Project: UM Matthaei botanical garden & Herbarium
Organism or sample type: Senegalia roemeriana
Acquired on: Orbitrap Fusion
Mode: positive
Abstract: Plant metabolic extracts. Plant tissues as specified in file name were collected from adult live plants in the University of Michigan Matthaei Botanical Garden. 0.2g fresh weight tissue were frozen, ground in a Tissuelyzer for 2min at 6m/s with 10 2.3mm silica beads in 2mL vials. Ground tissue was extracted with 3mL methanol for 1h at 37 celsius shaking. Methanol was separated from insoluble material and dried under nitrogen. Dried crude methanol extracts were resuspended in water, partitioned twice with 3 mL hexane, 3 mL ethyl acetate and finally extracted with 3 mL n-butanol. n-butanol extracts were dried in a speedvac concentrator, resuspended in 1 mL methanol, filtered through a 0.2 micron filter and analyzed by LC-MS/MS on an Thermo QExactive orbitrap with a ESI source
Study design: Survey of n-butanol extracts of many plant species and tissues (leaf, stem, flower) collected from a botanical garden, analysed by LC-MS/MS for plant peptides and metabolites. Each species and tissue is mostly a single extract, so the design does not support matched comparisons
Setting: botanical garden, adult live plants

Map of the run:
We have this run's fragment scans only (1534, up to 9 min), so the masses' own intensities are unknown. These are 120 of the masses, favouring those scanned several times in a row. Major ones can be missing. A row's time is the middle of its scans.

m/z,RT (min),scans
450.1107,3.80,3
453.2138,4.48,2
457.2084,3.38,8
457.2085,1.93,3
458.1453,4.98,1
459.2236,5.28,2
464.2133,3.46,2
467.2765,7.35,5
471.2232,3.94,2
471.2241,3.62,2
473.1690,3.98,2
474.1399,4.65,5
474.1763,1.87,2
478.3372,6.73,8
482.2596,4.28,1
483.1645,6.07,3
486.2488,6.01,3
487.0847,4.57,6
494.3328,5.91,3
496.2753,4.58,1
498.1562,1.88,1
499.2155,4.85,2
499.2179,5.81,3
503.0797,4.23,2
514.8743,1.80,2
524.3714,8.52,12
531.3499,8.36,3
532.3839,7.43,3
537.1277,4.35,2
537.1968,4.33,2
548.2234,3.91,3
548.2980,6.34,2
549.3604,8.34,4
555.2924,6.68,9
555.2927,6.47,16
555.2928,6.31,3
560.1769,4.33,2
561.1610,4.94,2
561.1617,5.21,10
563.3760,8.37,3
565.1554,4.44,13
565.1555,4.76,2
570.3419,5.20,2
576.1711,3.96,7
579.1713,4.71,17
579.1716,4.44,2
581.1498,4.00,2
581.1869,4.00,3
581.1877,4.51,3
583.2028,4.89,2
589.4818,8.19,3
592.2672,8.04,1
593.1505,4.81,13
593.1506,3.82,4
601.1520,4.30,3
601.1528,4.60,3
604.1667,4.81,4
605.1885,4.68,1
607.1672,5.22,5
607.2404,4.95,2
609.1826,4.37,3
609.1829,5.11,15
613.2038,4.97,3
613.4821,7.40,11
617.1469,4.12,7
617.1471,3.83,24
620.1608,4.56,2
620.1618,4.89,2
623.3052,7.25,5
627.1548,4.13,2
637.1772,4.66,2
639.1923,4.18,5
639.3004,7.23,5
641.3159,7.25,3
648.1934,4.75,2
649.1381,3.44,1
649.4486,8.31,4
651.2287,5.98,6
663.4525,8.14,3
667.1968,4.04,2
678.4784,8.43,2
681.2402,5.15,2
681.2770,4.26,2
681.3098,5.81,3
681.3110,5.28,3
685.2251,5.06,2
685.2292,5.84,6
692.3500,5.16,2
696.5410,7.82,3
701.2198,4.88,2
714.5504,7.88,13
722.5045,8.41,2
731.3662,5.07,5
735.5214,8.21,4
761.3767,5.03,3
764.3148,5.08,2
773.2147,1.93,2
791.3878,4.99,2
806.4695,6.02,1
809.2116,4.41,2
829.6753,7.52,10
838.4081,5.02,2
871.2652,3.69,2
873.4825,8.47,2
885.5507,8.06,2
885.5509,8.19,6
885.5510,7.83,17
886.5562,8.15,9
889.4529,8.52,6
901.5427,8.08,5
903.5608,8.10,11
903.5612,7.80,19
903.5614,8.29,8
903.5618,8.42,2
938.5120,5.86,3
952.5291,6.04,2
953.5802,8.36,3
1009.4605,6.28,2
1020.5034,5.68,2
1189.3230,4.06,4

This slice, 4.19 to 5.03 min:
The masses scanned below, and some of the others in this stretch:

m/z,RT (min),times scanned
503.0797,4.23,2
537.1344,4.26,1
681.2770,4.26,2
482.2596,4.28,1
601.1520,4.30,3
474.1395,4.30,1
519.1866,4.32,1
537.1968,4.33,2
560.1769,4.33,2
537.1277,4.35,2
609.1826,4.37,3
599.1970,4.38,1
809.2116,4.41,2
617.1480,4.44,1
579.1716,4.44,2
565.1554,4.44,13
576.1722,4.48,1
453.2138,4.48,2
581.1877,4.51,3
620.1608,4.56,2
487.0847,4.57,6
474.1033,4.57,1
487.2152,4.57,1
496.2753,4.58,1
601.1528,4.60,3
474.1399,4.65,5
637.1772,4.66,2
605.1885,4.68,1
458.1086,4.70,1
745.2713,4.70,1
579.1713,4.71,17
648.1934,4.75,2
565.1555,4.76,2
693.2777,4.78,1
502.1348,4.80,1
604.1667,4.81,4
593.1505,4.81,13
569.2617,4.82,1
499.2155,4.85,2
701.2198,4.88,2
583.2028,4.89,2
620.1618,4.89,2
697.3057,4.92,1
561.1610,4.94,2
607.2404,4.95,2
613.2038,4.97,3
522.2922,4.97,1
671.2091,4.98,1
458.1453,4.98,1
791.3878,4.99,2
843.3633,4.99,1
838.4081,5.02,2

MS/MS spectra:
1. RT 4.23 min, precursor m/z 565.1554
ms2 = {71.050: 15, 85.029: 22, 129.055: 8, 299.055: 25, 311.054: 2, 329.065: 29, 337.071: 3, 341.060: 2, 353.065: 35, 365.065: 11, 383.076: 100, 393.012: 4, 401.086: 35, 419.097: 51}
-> Likely formula C26H28O14 ([M+H]+, ion C26H29O14+). Likely class: Flavonoids.
Structure candidates for C26H28O14 [M+H]+, most likely first:
0.06 CC1OC(OC2C(c3c(O)cc4oc(-c5ccc(O)c(O)c5)cc(=O)c4c3O)OC(CO)C2O)C(O)C(O)C1O
0.04 6-C-[2-O-rhamnopyranosyl-(1''->2')]-xylopyranosylluteolin, CC1OC(OC2C(c3c(O)cc4oc(-c5ccc(O)c(O)c5)cc(=O)c4c3O)OCC(O)C2O)C(O)C(O)C1O
0.90 none of these
Annotated peaks:
71.050 C4H7O+
85.029 C4H5O2+
129.055 C6H9O3+
299.055 C16H11O6+
329.065 C17H13O7+
353.065 C19H13O7+
383.076 C20H15O8+
401.086 C20H17O9+
419.097 C20H19O10+

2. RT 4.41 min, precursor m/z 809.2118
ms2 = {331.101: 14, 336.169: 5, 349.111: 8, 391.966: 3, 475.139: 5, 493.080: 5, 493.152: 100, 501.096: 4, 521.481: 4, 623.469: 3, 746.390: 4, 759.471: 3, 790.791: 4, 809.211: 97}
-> Likely formula C34H42O21 ([M+Na]+, ion C34H42NaO21+). Likely class: Flavonoids.
Structure candidates for C34H42O21 [M+Na]+, most likely first:
0.15 COc1cc(-c2oc3cc(O)cc(O)c3c(=O)c2OC2OC(CO)C(O)C(O)C2OC2OC(COC3OC(C)C(O)C(O)C3O)C(O)C(O)C2O)ccc1O (in silico)
0.05 COc1cc(-c2oc3cc(O)cc(O)c3c(=O)c2OC2OC(COC3OC(C)C(O)C(OC4OC(CO)C(O)C(O)C4O)C3O)C(O)C(O)C2O)ccc1O
0.04 COc1cc(-c2oc3cc(O)cc(O)c3c(=O)c2OC2OC(CO)C(O)C(O)C2OC2OC(C)C(O)C(O)C2OC2OC(CO)C(O)C(O)C2O)ccc1O
0.03 Isorhamnetin 3-(4Rha-galactosylrobinobioside), COc1cc(-c2oc3cc(O)cc(O)c3c(=O)c2OC2OC(COC3OC(C)C(OC4OC(CO)C(O)C(O)C4O)C(O)C3O)C(O)C(O)C2O)ccc1O
0.73 none of these
Annotated peaks:
349.111 C12H22NaO10+
493.080 C16H22NaO16+
809.211 C34H42NaO21+ (precursor)

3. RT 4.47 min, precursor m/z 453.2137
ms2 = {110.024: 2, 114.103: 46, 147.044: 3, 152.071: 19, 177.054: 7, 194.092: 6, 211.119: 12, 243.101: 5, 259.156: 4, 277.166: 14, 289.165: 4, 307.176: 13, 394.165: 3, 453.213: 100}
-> Tentative formulas, best first: C24H29N4O5+ 0.82. If right, neutral C24H28N4O5, [M+H]+. If C24H29N4O5+: peaks explained: 394.165 C23H24NO5+, 307.176 C15H23N4O3+, 289.165 C15H21N4O2+, 277.166 C14H21N4O2+, 259.156 C14H19N4O+, 243.101 C15H15O3+, 211.119 C9H15N4O2+, 194.092 C9H12N3O2+, 177.054 C10H9O3+, 152.071 C8H10NO2+, 147.044 C9H7O2+, 114.103 C5H12N3+, 110.024 C5H4NO2+.

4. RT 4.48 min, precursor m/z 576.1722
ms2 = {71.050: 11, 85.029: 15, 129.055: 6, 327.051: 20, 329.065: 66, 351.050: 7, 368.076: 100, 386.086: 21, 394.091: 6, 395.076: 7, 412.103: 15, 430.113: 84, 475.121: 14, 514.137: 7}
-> Tentative composition C27H30NO13+.
Annotated peaks:
71.050 C4H7O+
85.029 C4H5O2+
129.055 C6H9O3+
327.051 C17H11O7+
329.065 C17H13O7+
351.050 C19H11O7+
368.076 C19H14NO7+
386.086 C19H16NO8+
394.091 C21H16NO7+
395.076 C21H15O8+
412.103 C21H18NO8+
430.113 C21H20NO9+
514.137 C25H24NO11+

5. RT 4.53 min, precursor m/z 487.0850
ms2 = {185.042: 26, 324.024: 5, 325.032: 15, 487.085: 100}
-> [M+Na]+ of C21H20O12; a weak lead is Hyperoside, O=c1c(OC2OC(CO)C(O)C(O)C2O)c(-c2ccc(O)c(O)c2)oc2cc(O)cc(O)c12 or something close to it.
Annotated peaks:
185.042 C6H10NaO5+
324.024 C15H9NaO7+•
325.032 C15H10NaO7+
487.085 C21H20NaO12+ (precursor)

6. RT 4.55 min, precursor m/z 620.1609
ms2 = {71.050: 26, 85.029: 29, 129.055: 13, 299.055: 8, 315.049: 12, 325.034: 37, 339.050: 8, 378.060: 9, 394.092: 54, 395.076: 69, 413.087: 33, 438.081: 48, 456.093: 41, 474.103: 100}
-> Tentative composition C28H30NO15+.
Annotated peaks:
71.050 C4H7O+
85.029 C4H5O2+
129.055 C6H9O3+
299.055 C16H11O6+
315.049 C16H11O7+
325.034 C17H9O7+
339.050 C18H11O7+
378.060 C20H12NO7+
394.092 C21H16NO7+
395.076 C21H15O8+
413.087 C21H17O9+
438.081 C22H16NO9+
456.093 C22H18NO10+
474.103 C22H20NO11+

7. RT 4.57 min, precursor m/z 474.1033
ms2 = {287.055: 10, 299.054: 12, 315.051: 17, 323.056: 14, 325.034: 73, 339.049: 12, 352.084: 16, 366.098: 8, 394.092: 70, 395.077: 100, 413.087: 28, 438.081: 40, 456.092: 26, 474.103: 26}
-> Level 4: C22H20NO11+.
Annotated peaks:
287.055 C15H11O6+
299.054 C16H11O6+
315.051 C16H11O7+
323.056 C18H11O6+
325.034 C17H9O7+
339.049 C18H11O7+
352.084 C19H14NO6+
366.098 C20H16NO6+
394.092 C21H16NO7+
395.077 C21H15O8+
413.087 C21H17O9+
438.081 C22H16NO9+
456.092 C22H18NO10+
474.103 C22H20NO11+ (precursor)

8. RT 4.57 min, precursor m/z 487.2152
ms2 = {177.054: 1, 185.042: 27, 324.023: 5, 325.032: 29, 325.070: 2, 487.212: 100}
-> Tentative composition C23H35O11+. A better scan would help confirm this.

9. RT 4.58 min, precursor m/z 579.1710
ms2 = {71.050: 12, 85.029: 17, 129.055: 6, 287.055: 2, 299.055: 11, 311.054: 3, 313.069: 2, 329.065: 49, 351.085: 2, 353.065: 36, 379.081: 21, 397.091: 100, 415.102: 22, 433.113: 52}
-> [M+H]+ of C27H30O14; a weak lead is CC1OC(OC2C(c3c(O)cc4oc(-c5ccc(O)c(O)c5)cc(=O)c4c3O)OC(C)C(O)C2O)C(O)C(O)C1O or something close to it. Likely class: Flavonoids.
Structure candidates for C27H30O14 [M+H]+, most likely first:
0.24 CC1OC(OC2C(c3c(O)cc4oc(-c5ccc(O)c(O)c5)cc(=O)c4c3O)OC(C)C(O)C2O)C(O)C(O)C1O
0.76 none of these
Annotated peaks:
71.050 C4H7O+
85.029 C4H5O2+
129.055 C6H9O3+
299.055 C16H11O6+
329.065 C17H13O7+
353.065 C19H13O7+
397.091 C21H17O8+
415.102 C21H19O9+
433.113 C21H21O10+

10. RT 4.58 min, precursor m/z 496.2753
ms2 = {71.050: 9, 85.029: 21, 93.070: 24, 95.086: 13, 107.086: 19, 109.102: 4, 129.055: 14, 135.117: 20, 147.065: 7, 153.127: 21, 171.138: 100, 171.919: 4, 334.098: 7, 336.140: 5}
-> Likely formula C22H38O11 ([M+NH4]+, ion C22H42NO11+). A better scan would help confirm this.
Annotated peaks:
71.050 C4H7O+
85.029 C4H5O2+
93.070 C7H9+
95.086 C7H11+
107.086 C8H11+
109.102 C8H13+
129.055 C6H9O3+
135.117 C10H15+
147.065 C6H11O4+
153.127 C10H17O+
171.138 C10H19O2+

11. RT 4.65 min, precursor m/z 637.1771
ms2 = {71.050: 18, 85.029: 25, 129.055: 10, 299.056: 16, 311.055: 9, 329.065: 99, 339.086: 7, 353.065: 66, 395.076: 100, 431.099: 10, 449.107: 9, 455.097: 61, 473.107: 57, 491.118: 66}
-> Likely formula C29H32O16 ([M+H]+, ion C29H33O16+).
Annotated peaks:
71.050 C4H7O+
85.029 C4H5O2+
129.055 C6H9O3+
299.056 C16H11O6+
311.055 C17H11O6+
329.065 C17H13O7+
339.086 C19H15O6+
353.065 C19H13O7+
395.076 C21H15O8+
431.099 C21H19O10+
449.107 C21H21O11+
455.097 C23H19O10+
473.107 C23H21O11+
491.118 C23H23O12+

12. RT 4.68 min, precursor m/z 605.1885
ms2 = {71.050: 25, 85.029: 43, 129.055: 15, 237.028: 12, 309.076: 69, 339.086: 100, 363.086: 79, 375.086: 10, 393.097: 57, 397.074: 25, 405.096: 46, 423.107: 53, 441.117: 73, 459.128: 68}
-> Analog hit: embinin | COc1ccc(-c2cc(=O)c3c(O)c(C4OC(CO)C(O)C(O)C4OC4OC(C)C(O)C(O)C4O)c(OC)cc3o2)cc1 | [M+H]+ | delta -2.0157 | -H2. That gives C29H32O14 ([M+H]+). Treat the relationship as a lead only.
Annotated peaks:
71.050 C4H7O+
85.029 C4H5O2+
129.055 C6H9O3+
309.076 C18H13O5+
339.086 C19H15O6+
363.086 C21H15O6+
393.097 C22H17O7+
423.107 C23H19O8+
441.117 C23H21O9+

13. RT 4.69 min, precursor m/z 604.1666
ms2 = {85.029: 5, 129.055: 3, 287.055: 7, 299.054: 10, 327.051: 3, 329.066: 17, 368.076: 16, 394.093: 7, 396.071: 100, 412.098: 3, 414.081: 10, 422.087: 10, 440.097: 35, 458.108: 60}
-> Likely formula C28H29NO14 ([M+H]+, ion C28H30NO14+). Likely class: Flavonoids.
Annotated peaks:
85.029 C4H5O2+
287.055 C15H11O6+
299.054 C16H11O6+
329.066 C17H13O7+
368.076 C19H14NO7+
394.093 C21H16NO7+
396.071 C20H14NO8+
414.081 C20H16NO9+
422.087 C22H16NO8+
440.097 C22H18NO9+
458.108 C22H20NO10+

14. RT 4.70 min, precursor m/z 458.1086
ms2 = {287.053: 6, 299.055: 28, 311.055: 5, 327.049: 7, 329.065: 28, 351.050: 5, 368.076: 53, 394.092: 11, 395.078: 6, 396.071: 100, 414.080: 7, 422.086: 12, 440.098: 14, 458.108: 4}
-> Tentative composition C22H20NO10+.
Annotated peaks:
299.055 C16H11O6+
311.055 C17H11O6+
327.049 C17H11O7+
329.065 C17H13O7+
351.050 C19H11O7+
368.076 C19H14NO7+
394.092 C21H16NO7+
395.078 C21H15O8+
396.071 C20H14NO8+
422.086 C22H16NO8+
440.098 C22H18NO9+
458.108 C22H20NO10+ (precursor)

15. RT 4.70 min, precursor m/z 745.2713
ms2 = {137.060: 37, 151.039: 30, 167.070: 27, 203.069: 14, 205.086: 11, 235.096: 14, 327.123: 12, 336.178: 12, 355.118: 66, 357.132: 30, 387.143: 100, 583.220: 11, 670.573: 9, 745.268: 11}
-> Losses from the precursor: C6H10O5 to 583.220.

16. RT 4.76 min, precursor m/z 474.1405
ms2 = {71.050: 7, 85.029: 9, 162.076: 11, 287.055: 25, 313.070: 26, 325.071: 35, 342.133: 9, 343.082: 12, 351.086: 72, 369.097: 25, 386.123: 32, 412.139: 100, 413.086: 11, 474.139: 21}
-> Tentative composition C23H24NO10+. A better scan would help confirm this.
Annotated peaks:
71.050 C4H7O+
85.029 C4H5O2+
162.076 C6H12NO4+
287.055 C15H11O6+
313.070 C17H13O6+
325.071 C18H13O6+
342.133 C19H20NO5+
343.082 C18H15O7+
351.086 C20H15O6+
369.097 C20H17O7+
386.123 C20H20NO7+
412.139 C22H22NO7+
413.086 C21H17O9+
474.139 C23H24NO10+ (precursor)

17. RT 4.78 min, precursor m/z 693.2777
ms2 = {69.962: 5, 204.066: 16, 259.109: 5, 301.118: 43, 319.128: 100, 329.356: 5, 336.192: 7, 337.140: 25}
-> Tentative composition C35H41N4O11+. Likely class: Tetrapyrroles and derivatives.
Annotated peaks:
204.066 C11H10NO3+
259.109 C14H15N2O3+
301.118 C16H17N2O4+
319.128 C16H19N2O5+
336.192 C17H26N3O4+
337.140 C16H21N2O6+

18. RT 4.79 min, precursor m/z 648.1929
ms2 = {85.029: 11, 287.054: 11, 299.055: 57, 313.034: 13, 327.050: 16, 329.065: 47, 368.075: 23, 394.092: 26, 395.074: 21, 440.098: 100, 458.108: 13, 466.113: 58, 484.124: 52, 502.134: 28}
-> Ion formula C30H34NO15+; adduct and structure open.
Annotated peaks:
85.029 C4H5O2+
299.055 C16H11O6+
313.034 C16H9O7+
327.050 C17H11O7+
329.065 C17H13O7+
368.075 C19H14NO7+
394.092 C21H16NO7+
440.098 C22H18NO9+
458.108 C22H20NO10+
466.113 C24H20NO9+
484.124 C24H22NO10+
502.134 C24H24NO11+

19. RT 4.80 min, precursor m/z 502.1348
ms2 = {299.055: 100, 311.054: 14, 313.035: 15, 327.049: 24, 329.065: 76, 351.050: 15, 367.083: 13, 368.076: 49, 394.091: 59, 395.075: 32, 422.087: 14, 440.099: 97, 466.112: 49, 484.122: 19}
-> Tentative composition C24H24NO11+.
Annotated peaks:
299.055 C16H11O6+
311.054 C17H11O6+
313.035 C16H9O7+
327.049 C17H11O7+
329.065 C17H13O7+
351.050 C19H11O7+
368.076 C19H14NO7+
394.091 C21H16NO7+
395.075 C21H15O8+
422.087 C22H16NO8+
440.099 C22H18NO9+
466.112 C24H20NO9+
484.122 C24H22NO10+

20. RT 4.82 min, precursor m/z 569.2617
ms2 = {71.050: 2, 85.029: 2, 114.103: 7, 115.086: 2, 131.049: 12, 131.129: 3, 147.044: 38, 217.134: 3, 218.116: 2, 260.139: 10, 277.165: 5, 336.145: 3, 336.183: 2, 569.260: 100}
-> By mass alone: 131.129 C5H15N4+, 114.103 C5H12N3+, 85.029 C4H5O2+, 71.050 C4H7O+.

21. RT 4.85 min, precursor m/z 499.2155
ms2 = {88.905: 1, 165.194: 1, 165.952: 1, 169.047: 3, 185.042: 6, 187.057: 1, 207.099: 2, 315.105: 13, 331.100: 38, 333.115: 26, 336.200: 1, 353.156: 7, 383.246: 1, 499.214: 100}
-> Likely formula C22H36O11 ([M+Na]+, ion C22H36NaO11+). Likely class: Organooxygen compounds.
Annotated peaks:
169.047 C6H10NaO4+
185.042 C6H10NaO5+
207.099 C10H16NaO3+
315.105 C12H20NaO8+
331.100 C12H20NaO9+
333.115 C12H22NaO9+
353.156 C16H26NaO7+
499.214 C22H36NaO11+ (precursor)

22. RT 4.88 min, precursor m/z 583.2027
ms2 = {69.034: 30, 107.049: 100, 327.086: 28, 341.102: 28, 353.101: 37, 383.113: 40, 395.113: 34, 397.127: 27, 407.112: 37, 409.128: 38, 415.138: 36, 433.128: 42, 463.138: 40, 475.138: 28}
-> Likely formula C27H34O14 ([M+H]+, ion C27H35O14+).
Annotated peaks:
69.034 C4H5O+
107.049 C7H7O+
327.086 C18H15O6+
341.102 C19H17O6+
415.138 C22H23O8+
433.128 C25H21O7+
463.138 C26H23O8+

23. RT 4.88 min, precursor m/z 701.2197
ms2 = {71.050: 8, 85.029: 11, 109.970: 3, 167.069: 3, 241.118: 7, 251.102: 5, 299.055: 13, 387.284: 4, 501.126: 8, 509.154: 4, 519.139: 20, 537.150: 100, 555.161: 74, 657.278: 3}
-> Losses from the precursor: C6H10O4 to 555.161. By mass alone: 85.029 C4H5O2+, 71.050 C4H7O+.

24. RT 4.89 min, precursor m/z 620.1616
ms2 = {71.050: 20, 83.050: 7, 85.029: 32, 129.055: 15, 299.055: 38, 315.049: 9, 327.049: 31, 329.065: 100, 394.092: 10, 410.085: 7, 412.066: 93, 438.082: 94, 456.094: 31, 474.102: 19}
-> Losses from the precursor: C6H10O4 to 474.102. Tentative formulas, best first: C28H30NO15+ 0.89. If C28H30NO15+: fragments: 474.102 C22H20NO11+, 456.094 C22H18NO10+, 438.082 C22H16NO9+, 412.066 C20H14NO9+, 394.092 C21H16NO7+, 329.065 C17H13O7+, 327.049 C17H11O7+, 315.049 C16H11O7+, 299.055 C16H11O6+, 129.055 C6H9O3+, 85.029 C4H5O2+, 83.050 C5H7O+, 71.050 C4H7O+.

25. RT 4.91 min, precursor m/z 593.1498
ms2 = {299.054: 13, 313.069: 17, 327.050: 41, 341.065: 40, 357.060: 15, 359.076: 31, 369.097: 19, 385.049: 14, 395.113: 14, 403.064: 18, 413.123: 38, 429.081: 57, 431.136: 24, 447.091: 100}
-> Likely formula C27H28O15 ([M+H]+, ion C27H29O15+). Likely class: Flavonoids.
Annotated peaks:
299.054 C16H11O6+
313.069 C17H13O6+
327.050 C17H11O7+
341.065 C18H13O7+
357.060 C18H13O8+
359.076 C18H15O8+
369.097 C20H17O7+
395.113 C22H19O7+
413.123 C22H21O8+
429.081 C21H17O10+
431.136 C22H23O9+
447.091 C21H19O11+

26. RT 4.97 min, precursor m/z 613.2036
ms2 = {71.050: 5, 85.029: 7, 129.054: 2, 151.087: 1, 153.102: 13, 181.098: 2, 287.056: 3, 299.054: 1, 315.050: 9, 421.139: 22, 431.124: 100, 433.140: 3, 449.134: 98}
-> Tentative composition C28H35O15+. What was isolated is the M+2 isotope of that ion.

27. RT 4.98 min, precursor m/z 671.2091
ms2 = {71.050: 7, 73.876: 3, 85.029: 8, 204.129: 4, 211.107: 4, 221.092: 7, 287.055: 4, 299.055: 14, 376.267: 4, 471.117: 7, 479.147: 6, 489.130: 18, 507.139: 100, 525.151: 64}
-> Tentative composition C35H36NaO12+. Another ion of the same compound would help confirm this.
Annotated peaks:
71.050 C4H7O+
85.029 C4H5O2+
287.055 C15H11O6+
299.055 C16H11O6+
489.130 C29H22NaO6+
507.139 C29H24NaO7+
525.151 C29H26NaO8+

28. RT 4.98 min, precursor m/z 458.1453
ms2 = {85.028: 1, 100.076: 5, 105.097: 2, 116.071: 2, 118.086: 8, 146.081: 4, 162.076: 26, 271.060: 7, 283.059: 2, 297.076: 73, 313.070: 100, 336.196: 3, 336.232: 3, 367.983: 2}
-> Tentative composition C23H24NO9+. A better scan would help confirm this.
Annotated peaks:
100.076 C5H10NO+
118.086 C5H12NO2+
162.076 C6H12NO4+
271.060 C15H11O5+
297.076 C17H13O5+
313.070 C17H13O6+

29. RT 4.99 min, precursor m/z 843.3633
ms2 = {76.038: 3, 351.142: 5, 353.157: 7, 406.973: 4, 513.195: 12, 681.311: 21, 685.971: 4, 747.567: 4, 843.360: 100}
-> Likely formula C38H60O19 ([M+Na]+, ion C38H60NaO19+). Another ion of the same compound would help confirm this.
Annotated peaks:
351.142 C16H24NaO7+
353.157 C16H26NaO7+
406.973 C12H7O16+
681.311 C32H50NaO14+
843.360 C38H60NaO19+ (precursor)

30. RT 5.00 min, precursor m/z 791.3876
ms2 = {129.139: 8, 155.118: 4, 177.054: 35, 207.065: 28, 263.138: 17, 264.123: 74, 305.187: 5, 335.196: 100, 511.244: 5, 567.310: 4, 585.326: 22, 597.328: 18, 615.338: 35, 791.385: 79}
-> Tentative composition C37H60NO17+. What was isolated is the M+1 isotope of that ion.

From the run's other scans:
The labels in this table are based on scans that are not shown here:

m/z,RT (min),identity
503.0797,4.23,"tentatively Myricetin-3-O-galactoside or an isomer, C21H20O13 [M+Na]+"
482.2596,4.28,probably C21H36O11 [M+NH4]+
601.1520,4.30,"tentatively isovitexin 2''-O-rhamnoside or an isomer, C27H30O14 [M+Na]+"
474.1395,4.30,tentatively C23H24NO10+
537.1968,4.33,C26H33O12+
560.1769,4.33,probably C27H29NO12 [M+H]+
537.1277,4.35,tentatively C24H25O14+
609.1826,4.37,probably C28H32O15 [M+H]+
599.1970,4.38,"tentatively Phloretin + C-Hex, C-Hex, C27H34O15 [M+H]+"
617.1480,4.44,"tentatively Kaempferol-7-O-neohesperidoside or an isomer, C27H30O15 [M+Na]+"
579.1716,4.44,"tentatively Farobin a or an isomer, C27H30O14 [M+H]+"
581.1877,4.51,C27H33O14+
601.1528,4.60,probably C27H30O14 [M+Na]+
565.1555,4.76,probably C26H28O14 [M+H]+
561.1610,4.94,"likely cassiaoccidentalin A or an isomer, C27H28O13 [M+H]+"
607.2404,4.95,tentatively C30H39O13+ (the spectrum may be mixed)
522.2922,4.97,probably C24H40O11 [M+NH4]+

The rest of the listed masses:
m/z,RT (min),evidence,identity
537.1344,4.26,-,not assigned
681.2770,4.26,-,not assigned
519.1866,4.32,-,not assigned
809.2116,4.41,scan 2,probably C34H42O21 [M+Na]+
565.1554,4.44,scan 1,probably C26H28O14 [M+H]+
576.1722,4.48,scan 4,tentatively C27H30NO13+
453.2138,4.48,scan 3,not assigned
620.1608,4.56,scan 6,tentatively C28H30NO15+
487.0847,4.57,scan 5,"tentatively Hyperoside or an isomer, C21H20O12 [M+Na]+"
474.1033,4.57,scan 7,C22H20NO11+
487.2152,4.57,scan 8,tentatively C23H35O11+
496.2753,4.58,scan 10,probably C22H38O11 [M+NH4]+
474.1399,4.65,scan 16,tentatively C23H24NO10+
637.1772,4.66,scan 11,probably C29H32O16 [M+H]+
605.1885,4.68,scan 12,probably C29H32O14 [M+H]+
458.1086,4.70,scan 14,tentatively C22H20NO10+
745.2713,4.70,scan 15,not assigned
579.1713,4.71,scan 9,"tentatively CC1OC(OC2C(c3c(O)cc4oc(-c5ccc(O)c(O)c5)cc(=O)c4c3O)OC(C)C(O)C2O)C(O)C(O)C1O or an isomer, C27H30O14 [M+H]+"
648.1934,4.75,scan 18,C30H34NO15+
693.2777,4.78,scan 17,tentatively C35H41N4O11+
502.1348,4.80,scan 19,tentatively C24H24NO11+
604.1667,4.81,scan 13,probably C28H29NO14 [M+H]+
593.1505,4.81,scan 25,probably C27H28O15 [M+H]+
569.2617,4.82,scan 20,not assigned
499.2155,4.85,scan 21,probably C22H36O11 [M+Na]+
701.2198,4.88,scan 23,not assigned
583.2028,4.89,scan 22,probably C27H34O14 [M+H]+
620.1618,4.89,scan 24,not assigned
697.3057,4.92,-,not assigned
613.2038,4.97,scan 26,perhaps an isotope peak of C28H35O15+
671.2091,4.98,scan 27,tentatively C35H36NaO12+
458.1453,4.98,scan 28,tentatively C23H24NO9+
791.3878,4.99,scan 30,perhaps an isotope peak of C37H60NO17+
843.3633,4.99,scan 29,probably C38H60O19 [M+Na]+
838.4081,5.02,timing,probably [M+NH4]+ of the molecule that gives 843.3633 (C38H60O19)

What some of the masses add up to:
- At 4.99 min, 2 masses probably come from one molecule, C38H60O19: 843.3633 [M+Na]+ and 838.4081 [M+NH4]+.